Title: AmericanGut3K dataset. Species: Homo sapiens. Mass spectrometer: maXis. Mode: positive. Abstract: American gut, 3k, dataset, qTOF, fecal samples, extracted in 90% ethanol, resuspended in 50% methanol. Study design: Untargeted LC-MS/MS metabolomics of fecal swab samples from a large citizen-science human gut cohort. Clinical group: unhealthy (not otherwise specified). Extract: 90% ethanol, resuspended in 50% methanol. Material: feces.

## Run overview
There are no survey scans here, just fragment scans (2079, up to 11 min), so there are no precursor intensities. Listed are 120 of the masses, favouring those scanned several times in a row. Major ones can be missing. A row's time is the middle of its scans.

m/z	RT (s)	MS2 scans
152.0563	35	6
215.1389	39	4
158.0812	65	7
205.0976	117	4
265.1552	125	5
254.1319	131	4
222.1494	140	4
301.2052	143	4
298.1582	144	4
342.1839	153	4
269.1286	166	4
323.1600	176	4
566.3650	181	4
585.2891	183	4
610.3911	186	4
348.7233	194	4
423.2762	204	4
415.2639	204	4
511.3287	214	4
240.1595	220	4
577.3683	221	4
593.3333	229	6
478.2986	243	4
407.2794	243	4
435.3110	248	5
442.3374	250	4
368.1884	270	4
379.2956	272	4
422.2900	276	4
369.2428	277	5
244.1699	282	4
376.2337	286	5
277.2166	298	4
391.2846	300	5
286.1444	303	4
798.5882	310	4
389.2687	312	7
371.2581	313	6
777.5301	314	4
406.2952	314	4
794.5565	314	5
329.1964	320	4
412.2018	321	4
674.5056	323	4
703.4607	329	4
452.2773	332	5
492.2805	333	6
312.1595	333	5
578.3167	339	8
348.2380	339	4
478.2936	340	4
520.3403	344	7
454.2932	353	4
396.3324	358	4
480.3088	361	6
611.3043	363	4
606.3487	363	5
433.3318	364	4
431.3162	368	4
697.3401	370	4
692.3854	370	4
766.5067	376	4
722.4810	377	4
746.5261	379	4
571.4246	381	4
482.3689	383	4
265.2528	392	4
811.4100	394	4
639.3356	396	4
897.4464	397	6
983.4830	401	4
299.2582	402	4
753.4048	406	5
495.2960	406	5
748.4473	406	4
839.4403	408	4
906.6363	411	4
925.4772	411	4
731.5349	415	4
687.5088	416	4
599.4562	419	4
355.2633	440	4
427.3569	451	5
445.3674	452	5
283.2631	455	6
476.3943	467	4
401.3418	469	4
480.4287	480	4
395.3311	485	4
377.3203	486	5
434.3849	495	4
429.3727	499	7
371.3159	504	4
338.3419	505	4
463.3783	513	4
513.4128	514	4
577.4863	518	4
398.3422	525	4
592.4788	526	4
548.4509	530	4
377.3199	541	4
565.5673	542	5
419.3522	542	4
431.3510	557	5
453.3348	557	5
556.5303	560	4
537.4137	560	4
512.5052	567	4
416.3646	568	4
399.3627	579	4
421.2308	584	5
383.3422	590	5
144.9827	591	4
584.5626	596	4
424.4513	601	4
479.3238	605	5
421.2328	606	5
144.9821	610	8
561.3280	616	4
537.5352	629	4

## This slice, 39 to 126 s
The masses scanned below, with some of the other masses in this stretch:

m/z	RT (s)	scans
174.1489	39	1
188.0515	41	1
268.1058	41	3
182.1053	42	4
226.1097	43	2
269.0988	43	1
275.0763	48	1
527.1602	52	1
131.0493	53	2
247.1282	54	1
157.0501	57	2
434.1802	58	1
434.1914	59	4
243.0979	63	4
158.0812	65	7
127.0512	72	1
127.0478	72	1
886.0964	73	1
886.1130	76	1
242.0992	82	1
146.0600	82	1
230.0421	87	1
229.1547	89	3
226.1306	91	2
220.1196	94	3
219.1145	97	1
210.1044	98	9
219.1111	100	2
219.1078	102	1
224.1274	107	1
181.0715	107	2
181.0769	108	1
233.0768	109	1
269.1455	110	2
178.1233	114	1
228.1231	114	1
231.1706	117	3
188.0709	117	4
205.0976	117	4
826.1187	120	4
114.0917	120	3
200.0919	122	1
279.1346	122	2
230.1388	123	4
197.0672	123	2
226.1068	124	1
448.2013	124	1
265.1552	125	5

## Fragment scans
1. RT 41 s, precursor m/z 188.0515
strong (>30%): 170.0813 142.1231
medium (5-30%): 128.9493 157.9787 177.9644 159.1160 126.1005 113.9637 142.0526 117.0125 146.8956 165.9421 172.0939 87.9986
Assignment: Formula: undetermined. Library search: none.

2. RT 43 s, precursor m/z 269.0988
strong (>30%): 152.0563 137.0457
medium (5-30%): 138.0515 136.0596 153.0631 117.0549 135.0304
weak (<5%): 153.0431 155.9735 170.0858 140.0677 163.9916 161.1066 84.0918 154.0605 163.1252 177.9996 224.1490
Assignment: Fragments with one fitting formula: 137.0457 C5H5N4O+, 135.0304 C5H3N4O+, 117.0549 C5H9O3+. Formula: undetermined. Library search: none.

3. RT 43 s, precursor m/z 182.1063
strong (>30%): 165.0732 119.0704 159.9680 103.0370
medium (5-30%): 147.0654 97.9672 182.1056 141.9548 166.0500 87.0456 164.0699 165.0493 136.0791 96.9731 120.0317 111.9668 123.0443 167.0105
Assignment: Fragments with one fitting formula: 123.0443 C7H7O2+. Formula: undetermined. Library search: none.

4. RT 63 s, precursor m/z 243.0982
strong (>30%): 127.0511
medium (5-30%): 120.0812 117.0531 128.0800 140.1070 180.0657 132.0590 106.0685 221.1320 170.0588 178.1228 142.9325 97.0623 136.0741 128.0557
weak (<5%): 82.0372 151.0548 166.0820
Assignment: Fragments with one fitting formula: 140.1070 C8H14NO+. Formula: undetermined. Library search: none.

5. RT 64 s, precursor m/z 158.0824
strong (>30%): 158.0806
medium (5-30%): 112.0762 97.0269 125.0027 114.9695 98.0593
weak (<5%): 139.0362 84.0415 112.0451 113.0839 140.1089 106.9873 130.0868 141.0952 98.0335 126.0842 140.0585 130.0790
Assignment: Losses from the precursor: CO to 130.0868, CH2O2 to 112.0762. Fragments with one fitting formula: 130.0868 C6H12NO2+, 112.0762 C6H10NO+. Formula: undetermined. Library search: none.

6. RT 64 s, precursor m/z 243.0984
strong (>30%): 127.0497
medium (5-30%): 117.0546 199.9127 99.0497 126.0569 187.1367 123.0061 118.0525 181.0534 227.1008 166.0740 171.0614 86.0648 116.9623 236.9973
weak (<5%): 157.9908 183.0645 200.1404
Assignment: Tentative composition C10H15N2O5+. (p = 0.68).
Candidates for C10H14N2O5 [M+H]+, with the chance of each:
Thymidine, Cc1cn(C2CC(O)C(CO)O2)c(=O)[nH]c1=O: 0.16
none of these: 0.84
Peaks:
m/z 117.0546 C5H9O3+
m/z 127.0497 C5H7N2O2+

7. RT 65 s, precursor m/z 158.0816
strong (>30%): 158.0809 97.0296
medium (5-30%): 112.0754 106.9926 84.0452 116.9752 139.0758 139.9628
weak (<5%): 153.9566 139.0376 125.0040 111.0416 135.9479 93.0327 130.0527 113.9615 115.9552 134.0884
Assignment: Tentative composition C7H12NO3+. (p = 0.59).
Peaks:
m/z 84.0452 C4H6NO+
m/z 97.0296 C5H5O2+
m/z 112.0754 C6H10NO+
m/z 158.0809 C7H12NO3+ precursor

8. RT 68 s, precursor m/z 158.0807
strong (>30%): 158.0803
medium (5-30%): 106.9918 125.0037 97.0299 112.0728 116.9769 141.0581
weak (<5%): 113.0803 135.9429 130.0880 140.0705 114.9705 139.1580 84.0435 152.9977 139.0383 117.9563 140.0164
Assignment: The ion is C7H12NO3+. A better scan would help confirm this.

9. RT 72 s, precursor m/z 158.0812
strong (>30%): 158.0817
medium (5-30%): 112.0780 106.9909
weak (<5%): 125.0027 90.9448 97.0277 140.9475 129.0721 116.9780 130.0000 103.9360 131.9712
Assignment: The ion is C7H12NO3+.

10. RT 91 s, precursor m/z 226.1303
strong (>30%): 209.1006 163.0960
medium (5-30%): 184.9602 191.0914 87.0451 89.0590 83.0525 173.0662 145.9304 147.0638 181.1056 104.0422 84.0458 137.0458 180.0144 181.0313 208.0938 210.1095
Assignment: Tentative composition C9H16N5O2+. This spectrum alone may not be enough to confirm it.

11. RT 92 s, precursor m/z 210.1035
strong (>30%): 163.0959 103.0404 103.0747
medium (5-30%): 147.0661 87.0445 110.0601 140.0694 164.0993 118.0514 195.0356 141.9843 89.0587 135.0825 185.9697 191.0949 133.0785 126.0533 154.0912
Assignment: Formula: undetermined. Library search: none.

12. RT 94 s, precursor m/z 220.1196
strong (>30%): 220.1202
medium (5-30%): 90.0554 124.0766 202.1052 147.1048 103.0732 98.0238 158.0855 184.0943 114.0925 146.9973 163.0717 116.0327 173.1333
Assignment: Fragments with one fitting formula: 90.0554 C3H8NO2+. Formula: undetermined. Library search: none.

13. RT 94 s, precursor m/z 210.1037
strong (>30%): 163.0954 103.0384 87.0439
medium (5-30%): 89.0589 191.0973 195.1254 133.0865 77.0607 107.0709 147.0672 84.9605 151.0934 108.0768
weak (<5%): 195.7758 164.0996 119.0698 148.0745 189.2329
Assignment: Fragments with one fitting formula: 133.0865 C6H13O3+. Formula: undetermined. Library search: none.

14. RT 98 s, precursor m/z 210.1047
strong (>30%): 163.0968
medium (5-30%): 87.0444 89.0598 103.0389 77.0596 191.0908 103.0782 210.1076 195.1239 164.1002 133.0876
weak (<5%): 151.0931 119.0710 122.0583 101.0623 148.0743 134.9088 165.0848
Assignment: Formula: undetermined. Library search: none.

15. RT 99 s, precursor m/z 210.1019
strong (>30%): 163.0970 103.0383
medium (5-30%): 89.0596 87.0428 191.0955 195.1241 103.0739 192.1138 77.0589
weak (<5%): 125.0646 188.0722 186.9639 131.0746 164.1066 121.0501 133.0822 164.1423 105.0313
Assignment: Fragments with one fitting formula: 89.0596 C4H9O2+. Formula: undetermined. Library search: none.

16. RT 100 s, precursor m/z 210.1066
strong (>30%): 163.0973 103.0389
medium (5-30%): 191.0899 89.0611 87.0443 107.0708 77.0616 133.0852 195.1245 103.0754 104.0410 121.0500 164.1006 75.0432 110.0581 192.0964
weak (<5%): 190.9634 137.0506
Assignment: Fragments with one fitting formula: 103.0389 C4H7O3+. Formula: undetermined. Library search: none.

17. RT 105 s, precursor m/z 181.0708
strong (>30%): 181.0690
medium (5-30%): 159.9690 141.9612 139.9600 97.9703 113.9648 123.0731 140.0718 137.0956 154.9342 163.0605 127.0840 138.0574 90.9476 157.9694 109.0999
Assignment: Losses from the precursor: H2O to 163.0605. Fragments with one fitting formula: 163.0605 C6H11O5+. Formula: undetermined. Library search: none.

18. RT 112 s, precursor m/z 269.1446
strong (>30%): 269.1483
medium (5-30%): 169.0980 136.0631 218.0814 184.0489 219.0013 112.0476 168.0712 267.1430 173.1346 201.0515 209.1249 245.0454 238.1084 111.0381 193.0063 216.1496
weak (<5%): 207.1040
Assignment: Losses from the precursor: C2H4O2 to 209.1249. Formula: undetermined. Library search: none.

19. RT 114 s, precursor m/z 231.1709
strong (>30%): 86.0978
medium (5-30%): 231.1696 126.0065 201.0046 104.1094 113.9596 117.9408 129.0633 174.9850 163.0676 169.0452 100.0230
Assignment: The ion is C11H23N2O3+. A better scan would help confirm this.

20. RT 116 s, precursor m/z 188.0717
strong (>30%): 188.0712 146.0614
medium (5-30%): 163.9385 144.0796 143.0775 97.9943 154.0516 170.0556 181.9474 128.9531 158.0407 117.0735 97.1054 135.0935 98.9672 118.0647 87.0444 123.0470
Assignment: Losses from the precursor: C2H2O to 146.0614. Formula: undetermined. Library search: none.

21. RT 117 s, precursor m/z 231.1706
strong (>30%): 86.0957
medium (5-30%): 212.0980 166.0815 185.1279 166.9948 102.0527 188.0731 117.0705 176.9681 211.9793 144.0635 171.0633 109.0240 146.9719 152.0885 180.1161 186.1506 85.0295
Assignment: C11H23N2O3+; most likely C11H22N2O3 as [M+H]+. No structure assigned. (p = 0.93). Likely class: Carboxylic acids and derivatives. A better scan would help confirm this.
Peaks:
m/z 85.0295 C4H5O2+
m/z 86.0957 C5H12N+
m/z 117.0705 C9H9+
m/z 185.1279 C9H17N2O2+

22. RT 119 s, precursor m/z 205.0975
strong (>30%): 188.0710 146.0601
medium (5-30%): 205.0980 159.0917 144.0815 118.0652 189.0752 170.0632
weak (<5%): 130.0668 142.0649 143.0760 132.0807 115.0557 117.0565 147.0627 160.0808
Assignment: [M+H]+ of Tryptophan (C11H12N2O2); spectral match. NC(Cc1c[nH]c2ccccc12)C(=O)O Ambiguous: O=C(O)CNCc1c[nH]c2ccccc12 fits too. Compound class: Organoheterocyclic compounds / Indoles and derivatives.
Peaks:
m/z 118.0652 C8H8N+
m/z 132.0807 C9H10N+
m/z 142.0649 C10H8N+
m/z 144.0815 C10H10N+
m/z 146.0601 C9H8NO+
m/z 159.0917 C10H11N2+
m/z 188.0710 C11H10NO2+
m/z 205.0980 C11H13N2O2+ precursor

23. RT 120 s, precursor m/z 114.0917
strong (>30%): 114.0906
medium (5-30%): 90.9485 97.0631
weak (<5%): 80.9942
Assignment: The ion is C6H12NO+. A better scan would help confirm this.

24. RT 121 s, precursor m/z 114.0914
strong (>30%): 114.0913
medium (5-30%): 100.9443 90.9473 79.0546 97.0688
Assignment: The ion is C6H12NO+.

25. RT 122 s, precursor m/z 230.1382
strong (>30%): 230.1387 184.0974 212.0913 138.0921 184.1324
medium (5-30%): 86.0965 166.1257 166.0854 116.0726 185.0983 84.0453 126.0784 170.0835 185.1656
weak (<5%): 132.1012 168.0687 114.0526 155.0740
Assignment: C11H20NO4+; most likely C11H19NO4 as [M+H]+. No structure assigned.

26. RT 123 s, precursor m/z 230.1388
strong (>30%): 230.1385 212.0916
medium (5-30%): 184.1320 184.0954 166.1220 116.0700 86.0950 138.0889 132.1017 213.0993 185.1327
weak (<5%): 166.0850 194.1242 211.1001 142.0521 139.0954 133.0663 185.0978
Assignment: C11H20NO4+; most likely C11H19NO4 as [M+H]+. No structure assigned.

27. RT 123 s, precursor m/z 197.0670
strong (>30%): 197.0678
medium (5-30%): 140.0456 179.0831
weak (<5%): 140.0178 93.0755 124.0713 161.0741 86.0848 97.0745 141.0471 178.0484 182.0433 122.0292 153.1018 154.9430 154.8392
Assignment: Likely 1,7-dimethyluric acid, Cn1c(=O)[nH]c2[nH]c(=O)n(C)c2c1=O (C7H8N4O3, [M+H]+).

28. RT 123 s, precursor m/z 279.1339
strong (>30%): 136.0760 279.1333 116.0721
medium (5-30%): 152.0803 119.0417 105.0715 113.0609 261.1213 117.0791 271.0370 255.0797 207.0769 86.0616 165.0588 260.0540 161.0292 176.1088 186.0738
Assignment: [M+H]+ of C14H18N2O4; a weak lead is tyrosyl-proline, NC(Cc1ccc(O)cc1)C(=O)N1CCCC1C(=O)O or something close to it. (p = 0.58). Likely class: Carboxylic acids and derivatives.
Candidates for C14H18N2O4 [M+H]+, with the chance of each:
tyrosyl-proline, NC(Cc1ccc(O)cc1)C(=O)N1CCCC1C(=O)O: 0.35
none of these: 0.65
Peaks:
m/z 113.0609 C6H9O2+
m/z 136.0760 C8H10NO+
m/z 207.0769 C10H11N2O3+
m/z 279.1333 C14H19N2O4+ precursor

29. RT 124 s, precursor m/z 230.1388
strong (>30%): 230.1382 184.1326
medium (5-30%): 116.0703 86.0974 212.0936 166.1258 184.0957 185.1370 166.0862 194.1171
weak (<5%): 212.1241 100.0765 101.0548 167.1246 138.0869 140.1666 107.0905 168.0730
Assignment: C11H20NO4+; most likely C11H19NO4 as [M+H]+. No structure assigned.

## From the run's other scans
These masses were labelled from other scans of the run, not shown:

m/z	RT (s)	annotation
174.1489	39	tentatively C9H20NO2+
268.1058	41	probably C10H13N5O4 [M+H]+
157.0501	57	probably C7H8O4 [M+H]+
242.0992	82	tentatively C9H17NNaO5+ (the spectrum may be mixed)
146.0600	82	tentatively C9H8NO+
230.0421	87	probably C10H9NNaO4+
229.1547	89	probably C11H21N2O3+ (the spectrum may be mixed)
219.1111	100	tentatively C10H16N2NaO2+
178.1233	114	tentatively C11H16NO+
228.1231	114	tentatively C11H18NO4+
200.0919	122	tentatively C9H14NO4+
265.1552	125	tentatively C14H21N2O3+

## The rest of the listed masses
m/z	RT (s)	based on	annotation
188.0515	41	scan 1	unassigned
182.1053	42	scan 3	unassigned
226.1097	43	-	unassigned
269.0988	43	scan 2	unassigned
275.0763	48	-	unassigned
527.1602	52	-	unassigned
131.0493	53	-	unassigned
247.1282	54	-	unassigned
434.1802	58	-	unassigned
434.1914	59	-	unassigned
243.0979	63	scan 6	tentatively C10H15N2O5+
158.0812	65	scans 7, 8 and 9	tentatively C7H12NO3+
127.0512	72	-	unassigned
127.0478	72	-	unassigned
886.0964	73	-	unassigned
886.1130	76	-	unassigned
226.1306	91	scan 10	tentatively C9H16N5O2+
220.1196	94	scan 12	unassigned
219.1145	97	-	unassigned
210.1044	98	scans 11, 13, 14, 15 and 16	unassigned
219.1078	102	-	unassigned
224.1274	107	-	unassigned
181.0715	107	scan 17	unassigned
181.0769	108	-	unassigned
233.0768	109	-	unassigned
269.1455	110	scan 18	unassigned
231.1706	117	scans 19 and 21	probably C11H22N2O3 [M+H]+
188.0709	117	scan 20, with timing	probably [M+H-NH3]+ of the molecule that gives 205.0976 (putatively Tryptophan or an isomer)
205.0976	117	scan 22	putatively Tryptophan or an isomer, C11H12N2O2 [M+H]+
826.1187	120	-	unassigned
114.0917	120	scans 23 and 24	probably C6H12NO+
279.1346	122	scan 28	tentatively tyrosyl-proline or an isomer, C14H18N2O4 [M+H]+
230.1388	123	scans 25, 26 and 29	probably C11H19NO4 [M+H]+
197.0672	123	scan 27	likely 1,7-dimethyluric acid, C7H8N4O3 [M+H]+
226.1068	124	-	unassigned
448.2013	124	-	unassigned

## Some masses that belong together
- At 117 s, 2 masses probably come from one molecule, putatively Tryptophan or an isomer (C11H12N2O2): 205.0976 [M+H]+ and 188.0709 [M+H-NH3]+.